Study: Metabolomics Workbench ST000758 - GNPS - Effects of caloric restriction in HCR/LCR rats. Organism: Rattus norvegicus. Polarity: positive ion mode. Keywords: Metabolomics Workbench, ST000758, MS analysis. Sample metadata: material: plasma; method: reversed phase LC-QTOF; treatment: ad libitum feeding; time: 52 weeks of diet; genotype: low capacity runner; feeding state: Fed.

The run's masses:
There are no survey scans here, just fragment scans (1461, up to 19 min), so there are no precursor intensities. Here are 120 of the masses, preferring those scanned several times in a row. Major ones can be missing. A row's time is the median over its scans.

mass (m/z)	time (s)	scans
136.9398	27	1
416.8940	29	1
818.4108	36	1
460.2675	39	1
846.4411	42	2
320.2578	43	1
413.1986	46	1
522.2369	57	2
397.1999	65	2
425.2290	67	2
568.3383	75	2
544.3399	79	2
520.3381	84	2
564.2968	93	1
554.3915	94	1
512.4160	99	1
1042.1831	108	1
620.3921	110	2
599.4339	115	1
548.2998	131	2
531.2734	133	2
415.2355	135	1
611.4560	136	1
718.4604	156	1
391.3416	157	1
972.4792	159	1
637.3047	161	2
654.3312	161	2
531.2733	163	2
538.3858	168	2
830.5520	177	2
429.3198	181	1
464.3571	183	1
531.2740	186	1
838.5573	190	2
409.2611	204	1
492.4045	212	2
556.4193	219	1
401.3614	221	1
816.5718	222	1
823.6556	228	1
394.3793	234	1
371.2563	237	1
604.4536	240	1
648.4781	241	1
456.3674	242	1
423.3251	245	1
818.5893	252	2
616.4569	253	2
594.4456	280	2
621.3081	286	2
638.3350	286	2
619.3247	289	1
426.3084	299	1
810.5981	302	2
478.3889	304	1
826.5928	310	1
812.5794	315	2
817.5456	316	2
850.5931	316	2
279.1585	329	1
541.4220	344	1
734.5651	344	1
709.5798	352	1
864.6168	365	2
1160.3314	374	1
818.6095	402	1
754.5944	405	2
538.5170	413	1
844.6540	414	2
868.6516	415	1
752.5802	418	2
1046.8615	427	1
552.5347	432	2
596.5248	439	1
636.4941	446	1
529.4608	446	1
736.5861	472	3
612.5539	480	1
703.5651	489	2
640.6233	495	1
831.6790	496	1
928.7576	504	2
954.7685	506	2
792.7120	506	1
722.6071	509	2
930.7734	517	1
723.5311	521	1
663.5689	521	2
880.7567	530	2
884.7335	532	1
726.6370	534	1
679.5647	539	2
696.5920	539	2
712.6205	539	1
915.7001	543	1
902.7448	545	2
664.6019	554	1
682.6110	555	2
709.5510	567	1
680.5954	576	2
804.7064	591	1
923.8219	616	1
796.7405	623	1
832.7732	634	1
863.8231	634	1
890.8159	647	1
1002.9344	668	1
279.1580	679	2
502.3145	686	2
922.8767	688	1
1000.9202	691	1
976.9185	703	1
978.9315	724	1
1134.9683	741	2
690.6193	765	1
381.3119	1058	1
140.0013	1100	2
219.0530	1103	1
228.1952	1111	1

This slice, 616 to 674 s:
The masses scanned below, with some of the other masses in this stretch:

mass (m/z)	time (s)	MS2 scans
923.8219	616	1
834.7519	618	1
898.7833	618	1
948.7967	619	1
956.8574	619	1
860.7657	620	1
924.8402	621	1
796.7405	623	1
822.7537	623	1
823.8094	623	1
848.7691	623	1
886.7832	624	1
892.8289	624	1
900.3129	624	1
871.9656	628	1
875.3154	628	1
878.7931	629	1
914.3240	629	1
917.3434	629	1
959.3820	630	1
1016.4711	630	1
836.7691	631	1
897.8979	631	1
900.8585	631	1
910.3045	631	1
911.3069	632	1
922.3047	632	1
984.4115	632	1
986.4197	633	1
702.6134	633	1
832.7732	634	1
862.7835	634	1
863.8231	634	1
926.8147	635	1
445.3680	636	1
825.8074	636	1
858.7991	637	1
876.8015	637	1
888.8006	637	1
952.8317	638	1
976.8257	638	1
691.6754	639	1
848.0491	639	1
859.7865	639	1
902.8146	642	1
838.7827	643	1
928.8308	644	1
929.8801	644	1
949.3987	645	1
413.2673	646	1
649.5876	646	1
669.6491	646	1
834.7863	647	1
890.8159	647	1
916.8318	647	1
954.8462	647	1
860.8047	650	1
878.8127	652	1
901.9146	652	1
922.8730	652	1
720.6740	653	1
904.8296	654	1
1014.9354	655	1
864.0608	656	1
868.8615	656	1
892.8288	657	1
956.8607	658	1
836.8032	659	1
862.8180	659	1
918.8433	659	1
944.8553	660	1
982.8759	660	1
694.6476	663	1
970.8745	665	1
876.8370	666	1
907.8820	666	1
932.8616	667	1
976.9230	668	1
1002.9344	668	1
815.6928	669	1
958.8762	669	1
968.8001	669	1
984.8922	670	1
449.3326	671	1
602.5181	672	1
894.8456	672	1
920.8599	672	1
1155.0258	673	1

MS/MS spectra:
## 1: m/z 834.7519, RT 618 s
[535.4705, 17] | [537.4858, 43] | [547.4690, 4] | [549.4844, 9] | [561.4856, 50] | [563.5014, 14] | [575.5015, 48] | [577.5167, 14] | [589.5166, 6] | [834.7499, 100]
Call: triacylglycerol; TG 49:2; C52H96O6; [M+NH4]+. Only the total of carbons and double bonds is known.
Fragment ions: 834.7499 = precursor; 575.5015 = C37H67O4+; 563.5014 = C36H67O4+; 561.4856 = C36H65O4+; 537.4858 = C34H65O4+; 535.4705 = C34H63O4+

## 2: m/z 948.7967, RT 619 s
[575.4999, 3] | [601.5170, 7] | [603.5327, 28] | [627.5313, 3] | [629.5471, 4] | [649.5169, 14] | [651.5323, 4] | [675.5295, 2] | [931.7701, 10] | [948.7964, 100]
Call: Formula only (level 4): ion C61H106NO6+; adduct uncertain.
Fragment ions: 948.7964 = precursor; 651.5323 = C43H71O4+; 649.5169 = C43H69O4+; 603.5327 = C39H71O4+; 601.5170 = C39H69O4+

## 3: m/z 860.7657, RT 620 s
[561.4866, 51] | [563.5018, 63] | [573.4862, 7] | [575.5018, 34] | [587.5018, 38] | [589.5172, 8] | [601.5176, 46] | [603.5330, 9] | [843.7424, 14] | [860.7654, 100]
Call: triacylglycerol; TG 51:3; C54H98O6; [M+NH4]+.
Fragment ions: 860.7654 = precursor; 843.7424 = C54H99O6+; 603.5330 = C39H71O4+; 601.5176 = C39H69O4+; 589.5172 = C38H69O4+; 587.5018 = C38H67O4+; 575.5018 = C37H67O4+; 573.4862 = C37H65O4+; 563.5018 = C36H67O4+; 561.4866 = C36H65O4+

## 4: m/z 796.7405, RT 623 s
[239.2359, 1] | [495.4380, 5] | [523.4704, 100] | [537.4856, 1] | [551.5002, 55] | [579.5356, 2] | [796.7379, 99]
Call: Lipid: TG 46:0 (C49H94O6, [M+NH4]+). Only the total of carbons and double bonds is known.
Fragment ions: 796.7379 = precursor; 523.4704 = C33H63O4+

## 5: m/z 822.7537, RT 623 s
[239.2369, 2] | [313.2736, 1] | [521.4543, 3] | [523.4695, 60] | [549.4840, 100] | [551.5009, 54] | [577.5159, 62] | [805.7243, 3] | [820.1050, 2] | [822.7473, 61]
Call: triacylglycerol; TG 48:1; C51H96O6; [M+NH4]+.

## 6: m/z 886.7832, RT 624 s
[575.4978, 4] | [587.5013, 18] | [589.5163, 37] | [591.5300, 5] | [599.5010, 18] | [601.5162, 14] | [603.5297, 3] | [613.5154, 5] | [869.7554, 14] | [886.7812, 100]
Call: Lipid: TG 53:4 (C56H100O6, [M+NH4]+). Only the total of carbons and double bonds is known.
Fragment ions: 886.7812 = precursor; 587.5013 = C38H67O4+

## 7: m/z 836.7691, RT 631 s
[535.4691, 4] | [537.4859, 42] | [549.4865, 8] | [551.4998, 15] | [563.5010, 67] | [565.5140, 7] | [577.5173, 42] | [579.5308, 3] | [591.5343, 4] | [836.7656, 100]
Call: triacylglycerol; TG 49:1; C52H98O6; [M+NH4]+. Only the total of carbons and double bonds is known.
Fragment ions: 836.7656 = precursor; 591.5343 = C38H71O4+; 577.5173 = C37H69O4+; 549.4865 = C35H65O4+; 537.4859 = C34H65O4+

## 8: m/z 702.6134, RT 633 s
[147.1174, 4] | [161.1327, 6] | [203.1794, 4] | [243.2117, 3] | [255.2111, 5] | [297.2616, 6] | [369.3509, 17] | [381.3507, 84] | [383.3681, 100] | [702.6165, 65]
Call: SE 28:1/20:5, CCC=CCC=CCC=CCC=CCC=CCCCC(=O)OC1CCC2(C)C(=CCC3C2CCC2(C)C(C(C)CCC(C)C(C)C)CCC32)C1 or a close isomer (C48H76O2, [M+NH4]+).
Fragment ions: 702.6165 = precursor; 383.3681 = C28H47+; 381.3507 = C28H45+; 369.3509 = C27H45+; 255.2111 = C19H27+; 203.1794 = C15H23+; 161.1327 = C12H17+; 147.1174 = C11H15+
Candidates for C48H76O2 [M+NH4]+, with the chance of each: SE 28:1/20:5, CCC=CCC=CCC=CCC=CCC=CCCCC(=O)OC1CCC2(C)C(=CCC3C2CCC2(C)C(C(C)CCC(C)C(C)C)CCC32)C1: 47%; something else: 53%

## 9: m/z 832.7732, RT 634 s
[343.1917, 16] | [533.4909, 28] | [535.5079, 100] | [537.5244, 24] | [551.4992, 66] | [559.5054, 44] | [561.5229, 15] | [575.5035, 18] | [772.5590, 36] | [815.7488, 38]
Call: Ion formula probably C53H102NO5+.
Fragment ions: 815.7488 = C53H99O5+; 575.5035 = C37H67O4+; 561.5229 = C37H69O3+; 537.5244 = C35H69O3+; 535.5079 = C35H67O3+; 533.4909 = C35H65O3+

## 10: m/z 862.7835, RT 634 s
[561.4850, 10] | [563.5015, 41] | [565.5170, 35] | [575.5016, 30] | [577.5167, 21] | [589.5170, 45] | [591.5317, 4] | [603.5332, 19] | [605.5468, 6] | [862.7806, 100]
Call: triacylglycerol; TG 51:2; C54H100O6; [M+NH4]+. Sum composition; the individual chains are not resolved.
Fragment ions: 862.7806 = precursor; 603.5332 = C39H71O4+; 589.5170 = C38H69O4+; 575.5016 = C37H67O4+; 565.5170 = C36H69O4+; 563.5015 = C36H67O4+

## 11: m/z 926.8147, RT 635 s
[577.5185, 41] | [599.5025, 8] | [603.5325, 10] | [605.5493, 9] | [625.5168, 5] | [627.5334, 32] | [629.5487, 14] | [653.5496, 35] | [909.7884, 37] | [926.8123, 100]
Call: [M+NH4]+ of TG 56:5, C59H104O6 (rule-based lipid annotation). Only the total of carbons and double bonds is known.
Fragment ions: 926.8123 = precursor; 909.7884 = C59H105O6+; 653.5496 = C43H73O4+; 629.5487 = C41H73O4+; 627.5334 = C41H71O4+; 625.5168 = C41H69O4+; 605.5493 = C39H73O4+; 603.5325 = C39H71O4+; 599.5025 = C39H67O4+; 577.5185 = C37H69O4+

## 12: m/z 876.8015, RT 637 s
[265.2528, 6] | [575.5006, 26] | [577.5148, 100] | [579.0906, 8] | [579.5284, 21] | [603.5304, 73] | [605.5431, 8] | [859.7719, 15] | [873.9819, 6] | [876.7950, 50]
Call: The ion is C55H106NO6+. This scan alone may not settle the call.

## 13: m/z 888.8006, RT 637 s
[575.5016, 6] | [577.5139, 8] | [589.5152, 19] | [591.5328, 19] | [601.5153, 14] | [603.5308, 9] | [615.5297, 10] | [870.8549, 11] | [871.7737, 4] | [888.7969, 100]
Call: Lipid: TG 53:3 (C56H102O6, [M+NH4]+).
Fragment ions: 888.7969 = precursor; 871.7737 = C56H103O6+; 591.5328 = C38H71O4+; 575.5016 = C37H67O4+

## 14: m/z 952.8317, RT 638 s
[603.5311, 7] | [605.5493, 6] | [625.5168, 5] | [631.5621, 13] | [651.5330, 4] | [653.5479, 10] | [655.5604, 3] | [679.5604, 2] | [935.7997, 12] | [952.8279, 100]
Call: Precursor ion composition C61H110NO6+; no structure assigned.
Fragment ions: 952.8279 = precursor; 653.5479 = C43H73O4+; 651.5330 = C43H71O4+; 625.5168 = C41H69O4+; 605.5493 = C39H73O4+

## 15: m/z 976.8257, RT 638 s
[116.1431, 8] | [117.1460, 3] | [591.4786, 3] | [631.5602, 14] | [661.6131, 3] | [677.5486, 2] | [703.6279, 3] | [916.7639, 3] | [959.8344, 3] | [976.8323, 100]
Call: Ion formula probably C63H110NO6+.
Fragment ions: 976.8323 = precursor; 959.8344 = C63H109NO5+•; 677.5486 = C45H73O4+; 661.6131 = C43H81O4+; 591.4786 = C40H63O3+

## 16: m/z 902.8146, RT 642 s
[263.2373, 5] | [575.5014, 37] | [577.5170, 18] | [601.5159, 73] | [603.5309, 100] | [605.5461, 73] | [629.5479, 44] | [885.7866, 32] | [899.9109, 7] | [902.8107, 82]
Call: Lipid: TG 54:3 (C57H104O6, [M+NH4]+).
Fragment ions: 902.8107 = precursor; 629.5479 = C41H73O4+; 577.5170 = C37H69O4+; 575.5014 = C37H67O4+; 263.2373 = C18H31O+

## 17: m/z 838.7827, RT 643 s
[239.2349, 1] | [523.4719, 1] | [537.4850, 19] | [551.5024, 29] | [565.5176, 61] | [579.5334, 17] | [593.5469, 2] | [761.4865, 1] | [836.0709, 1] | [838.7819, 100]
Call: Lipid: TG 49:0 (C52H100O6, [M+NH4]+). Sum composition; the individual chains are not resolved.
Fragment ions: 838.7819 = precursor; 579.5334 = C37H71O4+; 565.5176 = C36H69O4+; 551.5024 = C35H67O4+

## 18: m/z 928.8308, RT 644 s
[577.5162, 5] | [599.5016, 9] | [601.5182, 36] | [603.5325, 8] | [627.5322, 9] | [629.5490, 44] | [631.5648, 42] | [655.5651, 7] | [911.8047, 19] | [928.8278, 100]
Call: Level 3: TG 56:4 | C59H106O6 | [M+NH4]+.
Fragment ions: 928.8278 = precursor; 911.8047 = C59H107O6+; 655.5651 = C43H75O4+; 631.5648 = C41H75O4+; 629.5490 = C41H73O4+; 603.5325 = C39H71O4+; 601.5182 = C39H69O4+; 599.5016 = C39H67O4+

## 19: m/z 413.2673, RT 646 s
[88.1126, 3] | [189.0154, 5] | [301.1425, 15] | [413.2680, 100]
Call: Ion formula probably C24H38NaO4+.
Fragment ions: 413.2680 = precursor; 301.1425 = C16H22NaO4+; 189.0154 = C8H6NaO4+

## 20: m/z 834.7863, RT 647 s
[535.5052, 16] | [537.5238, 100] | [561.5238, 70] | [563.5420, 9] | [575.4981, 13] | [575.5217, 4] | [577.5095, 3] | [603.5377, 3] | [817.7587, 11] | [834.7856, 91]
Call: [M+NH4]+ of TG O-50:2, C53H100O5; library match, given at the level the spectrum supports. Sum composition; the individual chains are not resolved.
Fragment ions: 834.7856 = precursor; 563.5420 = C37H71O3+; 561.5238 = C37H69O3+; 537.5238 = C35H69O3+

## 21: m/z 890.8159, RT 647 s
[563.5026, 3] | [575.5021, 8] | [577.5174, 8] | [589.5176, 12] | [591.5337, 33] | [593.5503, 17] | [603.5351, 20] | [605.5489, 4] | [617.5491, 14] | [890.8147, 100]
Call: Level 3: TG 53:2 | C56H104O6 | [M+NH4]+. Only the total of carbons and double bonds is known.
Fragment ions: 890.8147 = precursor; 617.5491 = C40H73O4+; 605.5489 = C39H73O4+; 603.5351 = C39H71O4+; 593.5503 = C38H73O4+; 591.5337 = C38H71O4+; 589.5176 = C38H69O4+; 577.5174 = C37H69O4+; 575.5021 = C37H67O4+; 563.5026 = C36H67O4+

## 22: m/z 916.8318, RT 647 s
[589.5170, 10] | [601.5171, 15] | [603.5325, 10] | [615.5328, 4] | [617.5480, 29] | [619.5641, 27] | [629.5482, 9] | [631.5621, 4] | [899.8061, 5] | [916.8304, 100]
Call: Level 3: TG 55:3 | C58H106O6 | [M+NH4]+.
Fragment ions: 916.8304 = precursor; 899.8061 = C58H107O6+; 629.5482 = C41H73O4+; 619.5641 = C40H75O4+; 617.5480 = C40H73O4+; 615.5328 = C40H71O4+; 603.5325 = C39H71O4+; 601.5171 = C39H69O4+; 589.5170 = C38H69O4+

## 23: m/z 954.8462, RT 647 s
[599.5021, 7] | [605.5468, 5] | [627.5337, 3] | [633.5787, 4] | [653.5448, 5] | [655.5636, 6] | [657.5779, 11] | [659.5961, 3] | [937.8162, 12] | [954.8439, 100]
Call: The ion is C61H112NO6+.

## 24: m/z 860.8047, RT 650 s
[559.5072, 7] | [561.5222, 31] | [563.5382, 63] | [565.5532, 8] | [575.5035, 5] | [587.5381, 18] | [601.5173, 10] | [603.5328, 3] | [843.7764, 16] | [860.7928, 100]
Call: Tentative: TG O-52:3 (C55H102O5, [M+NH4]+). Only the total of carbons and double bonds is known.
Fragment ions: 587.5381 = C39H71O3+; 575.5035 = C37H67O4+; 563.5382 = C37H71O3+; 561.5222 = C37H69O3+

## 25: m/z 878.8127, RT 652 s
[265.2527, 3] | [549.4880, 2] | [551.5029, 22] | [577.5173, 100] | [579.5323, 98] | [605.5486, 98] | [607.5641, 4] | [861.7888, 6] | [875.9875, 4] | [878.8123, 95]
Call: triacylglycerol; TG 52:1; C55H104O6; [M+NH4]+. Sum composition; the individual chains are not resolved.
Fragment ions: 878.8123 = precursor; 861.7888 = C55H105O6+; 605.5486 = C39H73O4+; 577.5173 = C37H69O4+; 551.5029 = C35H67O4+

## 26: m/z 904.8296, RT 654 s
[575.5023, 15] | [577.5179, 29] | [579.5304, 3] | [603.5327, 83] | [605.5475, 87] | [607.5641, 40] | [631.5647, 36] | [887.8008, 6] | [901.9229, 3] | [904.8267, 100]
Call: Lipid: TG 54:2 (C57H106O6, [M+NH4]+).
Fragment ions: 904.8267 = precursor; 631.5647 = C41H75O4+; 607.5641 = C39H75O4+; 603.5327 = C39H71O4+; 577.5179 = C37H69O4+; 575.5023 = C37H67O4+

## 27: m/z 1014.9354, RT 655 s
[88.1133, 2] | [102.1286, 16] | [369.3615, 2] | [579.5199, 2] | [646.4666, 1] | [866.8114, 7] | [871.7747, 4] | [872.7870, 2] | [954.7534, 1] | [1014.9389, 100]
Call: Ion formula probably C65H124NO6+. This scan alone may not settle the call.
Fragment ions: 1014.9389 = precursor; 872.7870 = C56H104O6+•; 871.7747 = C56H103O6+; 866.8114 = C58H106O4+•

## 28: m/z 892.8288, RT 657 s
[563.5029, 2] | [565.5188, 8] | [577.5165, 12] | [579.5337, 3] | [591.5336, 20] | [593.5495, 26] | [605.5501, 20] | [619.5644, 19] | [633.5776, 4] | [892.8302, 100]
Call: Lipid: TG 53:1 (C56H106O6, [M+NH4]+). Only the total of carbons and double bonds is known.
Fragment ions: 892.8302 = precursor; 619.5644 = C40H75O4+; 605.5501 = C39H73O4+; 593.5495 = C38H73O4+; 591.5336 = C38H71O4+; 579.5337 = C37H71O4+; 565.5188 = C36H69O4+; 563.5029 = C36H67O4+

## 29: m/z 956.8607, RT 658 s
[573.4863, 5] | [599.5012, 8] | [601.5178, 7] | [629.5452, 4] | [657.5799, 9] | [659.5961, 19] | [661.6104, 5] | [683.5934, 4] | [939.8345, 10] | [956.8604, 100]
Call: [M+NH4]+ of TG 58:4, C61H110O6 (rule-based lipid annotation).
Fragment ions: 956.8604 = precursor; 939.8345 = C61H111O6+; 661.6104 = C43H81O4+; 659.5961 = C43H79O4+; 657.5799 = C43H77O4+; 601.5178 = C39H69O4+; 599.5012 = C39H67O4+; 573.4863 = C37H65O4+

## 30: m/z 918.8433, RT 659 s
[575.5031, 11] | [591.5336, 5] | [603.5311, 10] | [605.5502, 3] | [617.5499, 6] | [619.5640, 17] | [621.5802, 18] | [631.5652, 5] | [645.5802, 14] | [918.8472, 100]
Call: [M+NH4]+ of TG 55:2, C58H108O6 (rule-based lipid annotation).
Fragment ions: 918.8472 = precursor; 645.5802 = C42H77O4+; 631.5652 = C41H75O4+; 621.5802 = C40H77O4+; 619.5640 = C40H75O4+; 617.5499 = C40H73O4+; 605.5502 = C39H73O4+; 591.5336 = C38H71O4+; 575.5031 = C37H67O4+

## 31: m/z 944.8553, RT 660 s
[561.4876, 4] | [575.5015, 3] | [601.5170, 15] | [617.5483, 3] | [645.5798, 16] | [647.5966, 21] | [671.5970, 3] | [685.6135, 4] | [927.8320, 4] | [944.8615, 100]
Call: Likely formula C60H110O6 ([M+NH4]+, ion C60H114NO6+).
Fragment ions: 944.8615 = precursor; 685.6135 = C45H81O4+; 671.5970 = C44H79O4+; 647.5966 = C42H79O4+; 645.5798 = C42H77O4+; 617.5483 = C40H73O4+; 601.5170 = C39H69O4+; 575.5015 = C37H67O4+; 561.4876 = C36H65O4+

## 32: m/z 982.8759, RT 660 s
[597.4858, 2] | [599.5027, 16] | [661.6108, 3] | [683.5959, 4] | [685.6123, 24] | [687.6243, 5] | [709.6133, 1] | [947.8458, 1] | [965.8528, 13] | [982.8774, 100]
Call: Level 3: TG 60:5 | C63H112O6 | [M+NH4]+. Sum composition; the individual chains are not resolved.
Fragment ions: 982.8774 = precursor; 965.8528 = C63H113O6+; 947.8458 = C63H111O5+; 685.6123 = C45H81O4+; 683.5959 = C45H79O4+; 661.6108 = C43H81O4+; 599.5027 = C39H67O4+; 597.4858 = C39H65O4+

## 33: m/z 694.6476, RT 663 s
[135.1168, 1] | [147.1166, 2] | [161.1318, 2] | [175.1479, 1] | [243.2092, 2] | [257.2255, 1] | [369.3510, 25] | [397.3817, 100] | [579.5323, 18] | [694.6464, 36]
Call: The ion is C47H84NO2+.
Fragment ions: 694.6464 = precursor; 397.3817 = C29H49+; 369.3510 = C27H45+

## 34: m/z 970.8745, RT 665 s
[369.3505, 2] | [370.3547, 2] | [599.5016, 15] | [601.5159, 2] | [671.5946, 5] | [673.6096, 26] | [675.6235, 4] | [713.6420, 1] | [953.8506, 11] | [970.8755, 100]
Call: Level 3: TG 59:4 | C62H112O6 | [M+NH4]+.
Fragment ions: 970.8755 = precursor; 953.8506 = C62H113O6+; 713.6420 = C47H85O4+; 599.5016 = C39H67O4+; 369.3505 = C27H45+

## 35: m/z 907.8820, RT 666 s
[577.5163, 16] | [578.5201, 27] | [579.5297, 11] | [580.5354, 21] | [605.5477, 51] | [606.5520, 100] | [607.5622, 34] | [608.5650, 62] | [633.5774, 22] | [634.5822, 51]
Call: Ion formula probably C57H115N2O5+. This ion alone may not settle the call.

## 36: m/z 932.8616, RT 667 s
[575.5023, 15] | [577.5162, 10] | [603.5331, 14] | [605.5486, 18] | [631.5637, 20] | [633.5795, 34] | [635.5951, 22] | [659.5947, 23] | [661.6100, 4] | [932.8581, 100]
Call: [M+NH4]+ of TG 56:2, C59H110O6 (rule-based lipid annotation).
Fragment ions: 932.8581 = precursor; 635.5951 = C41H79O4+; 633.5795 = C41H77O4+; 631.5637 = C41H75O4+; 605.5486 = C39H73O4+; 603.5331 = C39H71O4+; 575.5023 = C37H67O4+

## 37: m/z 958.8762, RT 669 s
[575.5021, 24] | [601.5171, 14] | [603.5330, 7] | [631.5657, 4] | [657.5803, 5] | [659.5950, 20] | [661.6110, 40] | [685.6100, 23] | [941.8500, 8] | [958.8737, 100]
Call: Level 3: TG 58:3 | C61H112O6 | [M+NH4]+. Only the total of carbons and double bonds is known.
Fragment ions: 958.8737 = precursor; 941.8500 = C61H113O6+; 661.6110 = C43H81O4+; 659.5950 = C43H79O4+; 657.5803 = C43H77O4+; 631.5657 = C41H75O4+; 603.5330 = C39H71O4+; 601.5171 = C39H69O4+; 575.5021 = C37H67O4+

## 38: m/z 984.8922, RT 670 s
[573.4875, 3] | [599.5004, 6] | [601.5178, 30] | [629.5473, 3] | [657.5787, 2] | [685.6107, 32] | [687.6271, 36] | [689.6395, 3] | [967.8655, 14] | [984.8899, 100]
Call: triacylglycerol; TG 60:4; C63H114O6; [M+NH4]+. Only the total of carbons and double bonds is known.
Fragment ions: 984.8899 = precursor; 967.8655 = C63H115O6+; 687.6271 = C45H83O4+; 685.6107 = C45H81O4+; 601.5178 = C39H69O4+; 573.4875 = C37H65O4+

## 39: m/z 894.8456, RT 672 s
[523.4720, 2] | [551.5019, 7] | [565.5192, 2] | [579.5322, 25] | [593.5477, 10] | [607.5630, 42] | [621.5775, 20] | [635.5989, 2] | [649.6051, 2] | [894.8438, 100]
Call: [M+NH4]+ of TG 53:0, C56H108O6 (rule-based lipid annotation). Sum composition; the individual chains are not resolved.
Fragment ions: 894.8438 = precursor; 635.5989 = C41H79O4+; 565.5192 = C36H69O4+; 551.5019 = C35H67O4+; 523.4720 = C33H63O4+

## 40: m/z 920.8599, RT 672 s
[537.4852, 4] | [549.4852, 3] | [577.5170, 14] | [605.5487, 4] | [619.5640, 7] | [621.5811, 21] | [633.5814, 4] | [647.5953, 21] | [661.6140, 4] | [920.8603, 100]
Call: Level 3: TG 55:1 | C58H110O6 | [M+NH4]+. Sum composition; the individual chains are not resolved.
Fragment ions: 920.8603 = precursor; 661.6140 = C43H81O4+; 647.5953 = C42H79O4+; 633.5814 = C41H77O4+; 621.5811 = C40H77O4+; 619.5640 = C40H75O4+; 605.5487 = C39H73O4+; 577.5170 = C37H69O4+

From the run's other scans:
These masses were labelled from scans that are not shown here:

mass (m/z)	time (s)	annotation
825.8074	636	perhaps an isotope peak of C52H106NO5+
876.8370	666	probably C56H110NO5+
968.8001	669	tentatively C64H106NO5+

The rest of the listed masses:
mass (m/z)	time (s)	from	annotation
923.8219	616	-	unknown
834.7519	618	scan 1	TG 49:2, C52H96O6 [M+NH4]+
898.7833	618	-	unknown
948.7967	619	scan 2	C61H106NO6+
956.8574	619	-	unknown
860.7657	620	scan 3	TG 51:3, C54H98O6 [M+NH4]+
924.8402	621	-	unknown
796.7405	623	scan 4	TG 46:0, C49H94O6 [M+NH4]+
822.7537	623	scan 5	TG 48:1, C51H96O6 [M+NH4]+
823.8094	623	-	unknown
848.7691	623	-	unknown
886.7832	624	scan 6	TG 53:4, C56H100O6 [M+NH4]+
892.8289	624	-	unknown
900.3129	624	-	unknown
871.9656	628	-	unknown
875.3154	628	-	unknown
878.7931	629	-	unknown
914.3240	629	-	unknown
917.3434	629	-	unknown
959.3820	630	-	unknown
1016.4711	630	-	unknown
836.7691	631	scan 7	TG 49:1, C52H98O6 [M+NH4]+
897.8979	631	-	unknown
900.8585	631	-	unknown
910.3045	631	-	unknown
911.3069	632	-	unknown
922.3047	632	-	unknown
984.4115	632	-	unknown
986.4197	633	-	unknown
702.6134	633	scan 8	SE 28:1/20:5 or an isomer, C48H76O2 [M+NH4]+
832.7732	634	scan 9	tentatively C53H102NO5+
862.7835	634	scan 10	TG 51:2, C54H100O6 [M+NH4]+
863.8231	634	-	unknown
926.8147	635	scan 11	TG 56:5, C59H104O6 [M+NH4]+
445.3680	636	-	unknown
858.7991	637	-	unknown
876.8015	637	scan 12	probably C55H106NO6+
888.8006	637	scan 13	TG 53:3, C56H102O6 [M+NH4]+
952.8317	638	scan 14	C61H110NO6+
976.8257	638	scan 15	tentatively C63H110NO6+
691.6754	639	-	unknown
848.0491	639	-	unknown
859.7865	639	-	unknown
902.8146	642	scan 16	TG 54:3, C57H104O6 [M+NH4]+
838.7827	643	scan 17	TG 49:0, C52H100O6 [M+NH4]+
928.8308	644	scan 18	TG 56:4, C59H106O6 [M+NH4]+
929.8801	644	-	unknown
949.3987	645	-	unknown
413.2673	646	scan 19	tentatively C24H38NaO4+
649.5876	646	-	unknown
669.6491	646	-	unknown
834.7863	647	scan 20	putatively TG O-50:2, C53H100O5 [M+NH4]+
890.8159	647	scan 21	TG 53:2, C56H104O6 [M+NH4]+
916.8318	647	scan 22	TG 55:3, C58H106O6 [M+NH4]+
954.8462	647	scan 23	probably C61H112NO6+
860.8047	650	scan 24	tentatively TG O-52:3 or an isomer, C55H102O5 [M+NH4]+
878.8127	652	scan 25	TG 52:1, C55H104O6 [M+NH4]+
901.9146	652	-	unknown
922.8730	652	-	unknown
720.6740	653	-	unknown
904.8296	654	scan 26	TG 54:2, C57H106O6 [M+NH4]+
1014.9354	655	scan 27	tentatively C65H124NO6+
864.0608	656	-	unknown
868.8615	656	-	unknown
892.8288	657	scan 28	TG 53:1, C56H106O6 [M+NH4]+
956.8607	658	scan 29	TG 58:4, C61H110O6 [M+NH4]+
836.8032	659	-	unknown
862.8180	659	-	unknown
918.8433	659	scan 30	TG 55:2, C58H108O6 [M+NH4]+
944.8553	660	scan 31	probably C60H110O6 [M+NH4]+
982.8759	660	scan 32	TG 60:5, C63H112O6 [M+NH4]+
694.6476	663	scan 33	C47H84NO2+
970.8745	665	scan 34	TG 59:4, C62H112O6 [M+NH4]+
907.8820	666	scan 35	tentatively C57H115N2O5+
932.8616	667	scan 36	TG 56:2, C59H110O6 [M+NH4]+
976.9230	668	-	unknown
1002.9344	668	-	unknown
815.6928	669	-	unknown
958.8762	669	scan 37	TG 58:3, C61H112O6 [M+NH4]+
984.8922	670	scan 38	TG 60:4, C63H114O6 [M+NH4]+
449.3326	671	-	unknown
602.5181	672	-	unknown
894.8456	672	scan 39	TG 53:0, C56H108O6 [M+NH4]+
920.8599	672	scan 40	TG 55:1, C58H110O6 [M+NH4]+
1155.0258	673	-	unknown